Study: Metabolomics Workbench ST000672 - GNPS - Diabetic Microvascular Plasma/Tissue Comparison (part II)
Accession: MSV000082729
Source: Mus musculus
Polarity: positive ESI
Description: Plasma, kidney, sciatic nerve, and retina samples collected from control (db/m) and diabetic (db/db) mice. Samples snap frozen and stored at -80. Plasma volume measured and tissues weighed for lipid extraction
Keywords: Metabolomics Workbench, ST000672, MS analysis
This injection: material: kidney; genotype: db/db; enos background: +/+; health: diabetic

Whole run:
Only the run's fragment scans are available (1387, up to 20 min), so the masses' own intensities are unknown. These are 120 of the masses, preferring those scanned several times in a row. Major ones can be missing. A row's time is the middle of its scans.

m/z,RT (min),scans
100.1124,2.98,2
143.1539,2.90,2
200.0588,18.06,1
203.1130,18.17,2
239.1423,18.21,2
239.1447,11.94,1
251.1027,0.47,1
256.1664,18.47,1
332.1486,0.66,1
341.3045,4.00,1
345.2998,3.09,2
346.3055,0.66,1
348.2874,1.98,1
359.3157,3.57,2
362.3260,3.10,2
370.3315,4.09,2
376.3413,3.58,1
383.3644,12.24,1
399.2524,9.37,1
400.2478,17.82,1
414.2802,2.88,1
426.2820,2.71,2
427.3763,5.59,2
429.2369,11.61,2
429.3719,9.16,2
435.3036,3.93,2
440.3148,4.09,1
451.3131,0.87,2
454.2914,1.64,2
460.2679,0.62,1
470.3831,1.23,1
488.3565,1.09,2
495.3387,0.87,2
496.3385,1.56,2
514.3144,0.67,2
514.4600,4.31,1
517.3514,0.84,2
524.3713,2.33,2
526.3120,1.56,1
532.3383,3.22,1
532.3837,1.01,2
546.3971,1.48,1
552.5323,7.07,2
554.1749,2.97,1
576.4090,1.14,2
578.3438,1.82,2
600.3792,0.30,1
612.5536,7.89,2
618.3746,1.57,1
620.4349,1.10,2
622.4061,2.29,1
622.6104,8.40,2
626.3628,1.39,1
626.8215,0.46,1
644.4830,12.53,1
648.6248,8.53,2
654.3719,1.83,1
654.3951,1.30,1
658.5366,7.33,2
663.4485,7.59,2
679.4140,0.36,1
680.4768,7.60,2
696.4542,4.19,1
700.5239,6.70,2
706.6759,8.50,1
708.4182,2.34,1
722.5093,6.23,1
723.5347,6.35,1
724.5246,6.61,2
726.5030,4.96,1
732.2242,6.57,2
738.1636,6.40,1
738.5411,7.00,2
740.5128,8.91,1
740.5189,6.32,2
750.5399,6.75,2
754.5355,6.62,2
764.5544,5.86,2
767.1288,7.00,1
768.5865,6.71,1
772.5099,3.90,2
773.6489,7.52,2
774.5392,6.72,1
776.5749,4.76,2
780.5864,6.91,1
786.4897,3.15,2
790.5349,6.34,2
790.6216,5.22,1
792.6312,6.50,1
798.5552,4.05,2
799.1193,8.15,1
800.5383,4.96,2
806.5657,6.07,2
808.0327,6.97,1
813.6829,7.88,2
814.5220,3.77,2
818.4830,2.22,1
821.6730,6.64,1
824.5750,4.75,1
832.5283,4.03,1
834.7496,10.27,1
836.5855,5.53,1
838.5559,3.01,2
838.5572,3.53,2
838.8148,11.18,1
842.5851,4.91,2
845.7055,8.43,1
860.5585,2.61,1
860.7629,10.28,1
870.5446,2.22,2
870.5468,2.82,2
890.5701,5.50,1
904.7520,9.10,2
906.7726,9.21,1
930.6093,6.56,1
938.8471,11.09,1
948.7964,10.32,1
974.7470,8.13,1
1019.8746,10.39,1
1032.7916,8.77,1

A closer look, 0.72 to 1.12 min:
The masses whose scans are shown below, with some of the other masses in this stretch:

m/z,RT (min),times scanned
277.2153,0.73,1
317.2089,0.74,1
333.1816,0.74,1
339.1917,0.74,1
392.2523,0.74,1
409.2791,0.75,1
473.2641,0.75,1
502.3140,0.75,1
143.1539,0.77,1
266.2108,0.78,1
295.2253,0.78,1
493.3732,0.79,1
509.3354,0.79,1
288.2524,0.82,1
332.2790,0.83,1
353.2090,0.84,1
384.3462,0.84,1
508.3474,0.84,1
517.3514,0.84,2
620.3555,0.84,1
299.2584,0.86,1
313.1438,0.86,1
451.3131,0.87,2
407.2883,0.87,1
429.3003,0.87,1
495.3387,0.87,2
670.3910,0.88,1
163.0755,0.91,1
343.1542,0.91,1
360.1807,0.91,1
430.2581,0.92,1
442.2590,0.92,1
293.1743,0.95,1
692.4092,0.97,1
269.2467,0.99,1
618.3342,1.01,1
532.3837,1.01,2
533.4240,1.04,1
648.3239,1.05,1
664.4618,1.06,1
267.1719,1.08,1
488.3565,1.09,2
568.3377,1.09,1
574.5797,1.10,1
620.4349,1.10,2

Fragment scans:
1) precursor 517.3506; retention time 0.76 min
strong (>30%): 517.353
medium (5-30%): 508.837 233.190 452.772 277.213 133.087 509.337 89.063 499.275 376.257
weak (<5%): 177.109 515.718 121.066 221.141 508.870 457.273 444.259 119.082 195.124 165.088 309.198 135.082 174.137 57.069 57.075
Best ion formula, uncertain: C31H49O6+.

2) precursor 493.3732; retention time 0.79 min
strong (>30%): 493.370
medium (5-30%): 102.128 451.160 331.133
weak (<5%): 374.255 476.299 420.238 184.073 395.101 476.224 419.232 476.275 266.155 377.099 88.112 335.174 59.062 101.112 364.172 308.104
By mass alone: 102.128 C6H16N+, 88.112 C5H14N+.

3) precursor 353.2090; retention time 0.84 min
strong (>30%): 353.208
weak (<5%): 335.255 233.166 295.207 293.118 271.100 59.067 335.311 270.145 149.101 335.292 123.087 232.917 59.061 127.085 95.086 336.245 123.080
By mass alone: 95.086 C7H11+, 59.061 C2H7N2+.

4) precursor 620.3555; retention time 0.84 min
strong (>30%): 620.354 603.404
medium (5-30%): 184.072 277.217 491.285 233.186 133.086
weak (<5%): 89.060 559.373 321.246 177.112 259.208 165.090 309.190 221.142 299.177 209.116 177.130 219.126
Best ion formula, uncertain: C30H55NO10P+. This scan alone may not settle the call.

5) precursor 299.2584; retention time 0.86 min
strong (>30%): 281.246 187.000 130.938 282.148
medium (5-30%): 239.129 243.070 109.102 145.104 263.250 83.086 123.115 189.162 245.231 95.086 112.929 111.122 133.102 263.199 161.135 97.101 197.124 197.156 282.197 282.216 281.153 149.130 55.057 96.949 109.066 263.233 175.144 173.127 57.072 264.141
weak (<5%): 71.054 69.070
The ion is C18H35O3+. This scan alone may not settle the call.

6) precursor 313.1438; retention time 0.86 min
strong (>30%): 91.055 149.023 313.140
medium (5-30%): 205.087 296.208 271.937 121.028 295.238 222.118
By mass alone: 91.055 C7H7+. Possible markers: 91.055 (benzyl or tropylium). Candidate ion formulas, none certain: C19H21O4+, score 0.32.

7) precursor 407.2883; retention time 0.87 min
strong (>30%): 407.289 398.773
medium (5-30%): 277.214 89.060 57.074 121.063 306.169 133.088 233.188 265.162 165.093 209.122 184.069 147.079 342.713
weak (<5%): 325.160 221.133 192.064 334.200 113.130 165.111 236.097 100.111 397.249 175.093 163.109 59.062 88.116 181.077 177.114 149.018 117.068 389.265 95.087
By mass alone: 100.111 C6H14N+, 89.060 C4H9O2+. Possible markers: 89.060 (polyethylene glycol unit).

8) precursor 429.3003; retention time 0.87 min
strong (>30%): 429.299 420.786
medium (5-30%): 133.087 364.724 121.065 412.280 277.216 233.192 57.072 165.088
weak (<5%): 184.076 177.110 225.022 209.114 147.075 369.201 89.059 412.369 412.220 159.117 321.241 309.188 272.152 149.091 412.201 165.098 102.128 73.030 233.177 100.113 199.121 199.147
By mass alone: 159.117 C12H15+, 89.059 C4H9O2+.

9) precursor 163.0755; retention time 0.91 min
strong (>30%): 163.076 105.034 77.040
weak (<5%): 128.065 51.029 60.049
Best ion formula, uncertain: C10H11O2+. Possibly formed in the source.
Peak assignments: 163.076: C10H11O2+ precursor; 105.034: C7H5O+ (C3H6O lost)

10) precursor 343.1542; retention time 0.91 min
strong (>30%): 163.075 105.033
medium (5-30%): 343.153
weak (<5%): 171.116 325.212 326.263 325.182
Tentatively Di(propylene glycol) dibenzoate, CC(COCC(C)OC(=O)c1ccccc1)OC(=O)c1ccccc1 (C20H22O5, [M+H]+). Likely class: Benzene and substituted derivatives.
Ranked candidates for C20H22O5 [M+H]+: Di(propylene glycol) dibenzoate, CC(COCC(C)OC(=O)c1ccccc1)OC(=O)c1ccccc1, p=0.68; 2-(2-benzoyloxypropoxy)propyl benzoate, CC(COC(=O)c1ccccc1)OCC(C)OC(=O)c1ccccc1, p=0.09; 3-(3-benzoyloxypropoxy)propyl benzoate, O=C(OCCCOCCCOC(=O)c1ccccc1)c1ccccc1, p=0.08; 2-(1-benzoyloxypropan-2-yloxy)propyl benzoate, CC(COC(=O)c1ccccc1)OC(C)COC(=O)c1ccccc1, p=0.08; other, p=0.07
Peak assignments: 343.153: C20H23O5+ precursor; 171.116: C13H15+ (C7H8O5 lost); 163.075: C10H11O2+ (C10H12O3 lost); 105.033: C7H5O+

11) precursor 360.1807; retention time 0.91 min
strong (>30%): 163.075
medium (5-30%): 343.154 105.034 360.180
Comes out with scan 10, and together they fit one molecule, C20H22O5, as [M+H]+ there and [M+NH4]+ here. [M+NH4]+ of C20H22O5; a weak lead is Di(propylene glycol) dibenzoate, CC(COCC(C)OC(=O)c1ccccc1)OC(=O)c1ccccc1 or something close to it.
Ranked candidates for C20H22O5 [M+NH4]+: Di(propylene glycol) dibenzoate, CC(COCC(C)OC(=O)c1ccccc1)OC(=O)c1ccccc1, p=0.40; 3-(3-benzoyloxypropoxy)propyl benzoate, O=C(OCCCOCCCOC(=O)c1ccccc1)c1ccccc1, p=0.08; 2-(2-benzoyloxypropoxy)propyl benzoate, CC(COC(=O)c1ccccc1)OCC(C)OC(=O)c1ccccc1, p=0.04; 2-(1-benzoyloxypropan-2-yloxy)propyl benzoate, CC(COC(=O)c1ccccc1)OC(C)COC(=O)c1ccccc1, p=0.03; other, p=0.45
Peak assignments: 360.180: C20H26NO5+ precursor; 343.154: C20H23O5+ (NH3 lost); 163.075: C10H11O2+ (C10H15NO3 lost); 105.034: C7H5O+

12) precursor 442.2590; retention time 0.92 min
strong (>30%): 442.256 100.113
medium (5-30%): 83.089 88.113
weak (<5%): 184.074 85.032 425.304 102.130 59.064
By mass alone: 100.113 C6H14N+, 88.113 C5H14N+.

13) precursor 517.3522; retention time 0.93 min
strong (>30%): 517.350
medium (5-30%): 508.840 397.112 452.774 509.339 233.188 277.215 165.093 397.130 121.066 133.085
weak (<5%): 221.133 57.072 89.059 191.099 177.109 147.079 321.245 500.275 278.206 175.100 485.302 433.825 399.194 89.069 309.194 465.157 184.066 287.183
By mass alone: 121.066 C8H9O+, 89.059 C4H9O2+.

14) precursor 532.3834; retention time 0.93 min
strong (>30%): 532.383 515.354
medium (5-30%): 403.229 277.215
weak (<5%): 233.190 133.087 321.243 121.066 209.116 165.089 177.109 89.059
By mass alone: 133.087 C6H13O3+, 121.066 C8H9O+.

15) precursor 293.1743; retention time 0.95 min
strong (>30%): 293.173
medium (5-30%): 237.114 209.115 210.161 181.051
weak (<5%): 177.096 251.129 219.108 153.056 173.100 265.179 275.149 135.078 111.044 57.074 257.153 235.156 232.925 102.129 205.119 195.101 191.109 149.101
C17H25O4+; most likely C17H24O4 as [M+H]+. No structure assigned.
Peak assignments: 293.173: C17H25O4+ precursor; 265.179: C16H25O3+ (CO lost); 257.153: C17H21O2+ (2 H2O lost); 251.129: C14H19O4+ (C3H6 lost); 237.114: C13H17O4+ (C4H8 lost); 195.101: C11H15O3+ (C6H10O lost); 181.051: C9H9O4+ (C8H16 lost); 153.056: C8H9O3+ (C9H16O lost); 111.044: C6H7O2+ (C11H18O2 lost)

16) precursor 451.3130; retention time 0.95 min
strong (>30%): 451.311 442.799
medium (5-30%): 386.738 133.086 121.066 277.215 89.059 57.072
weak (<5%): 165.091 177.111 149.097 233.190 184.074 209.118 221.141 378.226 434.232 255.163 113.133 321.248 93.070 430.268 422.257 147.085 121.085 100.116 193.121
By mass alone: 149.097 C10H13O+, 121.066 C8H9O+, 113.133 C8H17+, 89.059 C4H9O2+. Possible markers: 89.059 (polyethylene glycol unit).

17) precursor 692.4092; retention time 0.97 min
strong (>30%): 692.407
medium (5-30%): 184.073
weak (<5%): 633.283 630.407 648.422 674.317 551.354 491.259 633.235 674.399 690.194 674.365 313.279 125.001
Candidate ion formulas, none certain: C34H63NO11P+, score 0.68; C39H59NNaO8+, score 0.17; C36H58N3O10+, score 0.08. The first would be C34H62NO11P as [M+H]+. Under C34H63NO11P+: assigned ions: 674.399 C34H61NO10P+, 648.422 C33H63NO9P+, 551.354 C31H51O8+, 491.259 C20H44O11P+.

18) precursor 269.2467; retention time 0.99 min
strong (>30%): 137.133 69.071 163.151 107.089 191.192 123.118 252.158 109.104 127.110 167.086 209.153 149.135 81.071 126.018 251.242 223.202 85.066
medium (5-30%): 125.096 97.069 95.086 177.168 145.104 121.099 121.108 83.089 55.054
By mass alone: 137.133 C10H17+, 123.118 C9H15+, 95.086 C7H11+, 55.054 C4H7+.

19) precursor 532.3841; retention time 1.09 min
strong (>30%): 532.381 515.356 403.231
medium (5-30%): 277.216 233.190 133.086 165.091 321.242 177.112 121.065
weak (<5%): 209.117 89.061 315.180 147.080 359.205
[M+NH4]+ of C28H50O8, probably CC(C)(C)CC(C)(C)c1ccc(OCCOCCOCCOCCOCCOCCOCCO)cc1. Likely class: Benzene and substituted derivatives.
Ranked candidates for C28H50O8 [M+NH4]+: CC(C)(C)CC(C)(C)c1ccc(OCCOCCOCCOCCOCCOCCOCCO)cc1, p=0.73; CCCCCC(C)(C)c1ccc(OCCOCCOCCOCCOCCOCCOCCO)cc1, p=0.03; other, p=0.24
Peak assignments: 532.381: C28H54NO8+ precursor; 515.356: C28H51O8+ (NH3 lost); 403.231: C20H35O8+ from *c1ccc(OCCOCCOCCOCCOCCOCCOCCO)cc1; 277.216: C18H29O2+ from *CCOCCOc1ccc(C(C)(C)CC(C)(C)C)cc1; 233.190: C16H25O+ from *CCOc1ccc(C(C)(C)CC(C)(C)C)cc1; 209.117: C12H17O3+; 165.091: C10H13O2+; 121.065: C8H9O+

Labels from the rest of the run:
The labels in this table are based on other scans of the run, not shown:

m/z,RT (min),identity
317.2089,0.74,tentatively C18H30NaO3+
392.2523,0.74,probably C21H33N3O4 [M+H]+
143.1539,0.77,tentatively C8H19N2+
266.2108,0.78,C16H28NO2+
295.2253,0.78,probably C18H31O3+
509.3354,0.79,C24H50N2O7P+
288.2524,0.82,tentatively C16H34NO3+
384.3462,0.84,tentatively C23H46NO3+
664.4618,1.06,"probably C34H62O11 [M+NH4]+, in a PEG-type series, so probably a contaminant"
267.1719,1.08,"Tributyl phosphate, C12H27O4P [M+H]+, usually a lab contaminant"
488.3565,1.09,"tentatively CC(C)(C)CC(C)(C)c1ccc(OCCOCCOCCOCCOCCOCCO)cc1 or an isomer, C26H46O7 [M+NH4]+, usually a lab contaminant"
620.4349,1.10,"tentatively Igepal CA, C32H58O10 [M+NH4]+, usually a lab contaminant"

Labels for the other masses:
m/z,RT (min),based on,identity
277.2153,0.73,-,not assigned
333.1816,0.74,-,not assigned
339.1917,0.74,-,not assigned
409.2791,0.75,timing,probably [M+NH4]+ of the molecule that gives 392.2523 (C21H33N3O4)
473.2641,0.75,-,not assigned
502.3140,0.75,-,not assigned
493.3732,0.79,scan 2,not assigned
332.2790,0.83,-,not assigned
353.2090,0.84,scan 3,not assigned
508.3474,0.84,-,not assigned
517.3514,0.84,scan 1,"tentatively C31H49O6+, in a PEG-type series, so probably a contaminant"
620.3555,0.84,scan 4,tentatively C30H55NO10P+
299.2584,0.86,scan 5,probably C18H35O3+
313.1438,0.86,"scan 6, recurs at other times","not assigned (perhaps background, or a peak's tail)"
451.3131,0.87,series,"probably an ethoxylated polymer, in a series 44.026 Da apart in neutral mass"
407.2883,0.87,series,"probably an ethoxylated polymer, in a series 44.026 Da apart in neutral mass"
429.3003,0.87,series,"probably an ethoxylated polymer, in a series 44.026 Da apart in neutral mass"
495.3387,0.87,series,"probably an ethoxylated polymer, in a series 44.026 Da apart in neutral mass"
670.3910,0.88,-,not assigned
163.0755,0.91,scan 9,tentatively C10H11O2+
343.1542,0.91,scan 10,"tentatively Di(propylene glycol) dibenzoate, C20H22O5 [M+H]+, usually a lab contaminant"
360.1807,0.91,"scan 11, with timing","probably [M+NH4]+ of the molecule that gives 343.1542 (tentatively Di(propylene glycol) dibenzoate), usually a lab contaminant"
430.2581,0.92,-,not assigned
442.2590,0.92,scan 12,not assigned
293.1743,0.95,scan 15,probably C17H24O4 [M+H]+
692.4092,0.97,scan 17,not assigned
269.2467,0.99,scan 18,not assigned
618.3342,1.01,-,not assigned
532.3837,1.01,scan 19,"likely CC(C)(C)CC(C)(C)c1ccc(OCCOCCOCCOCCOCCOCCOCCO)cc1, C28H50O8 [M+NH4]+, usually a lab contaminant"
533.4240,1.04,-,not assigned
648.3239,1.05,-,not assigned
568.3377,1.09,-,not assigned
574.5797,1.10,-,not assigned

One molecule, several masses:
- At 0.74 min, 2 masses probably come from one molecule, C21H33N3O4: 392.2523 [M+H]+ and 409.2791 [M+NH4]+.
- At 0.91 min, 2 masses probably come from one molecule, tentatively Di(propylene glycol) dibenzoate (C20H22O5), usually a lab contaminant: 343.1542 [M+H]+ and 360.1807 [M+NH4]+.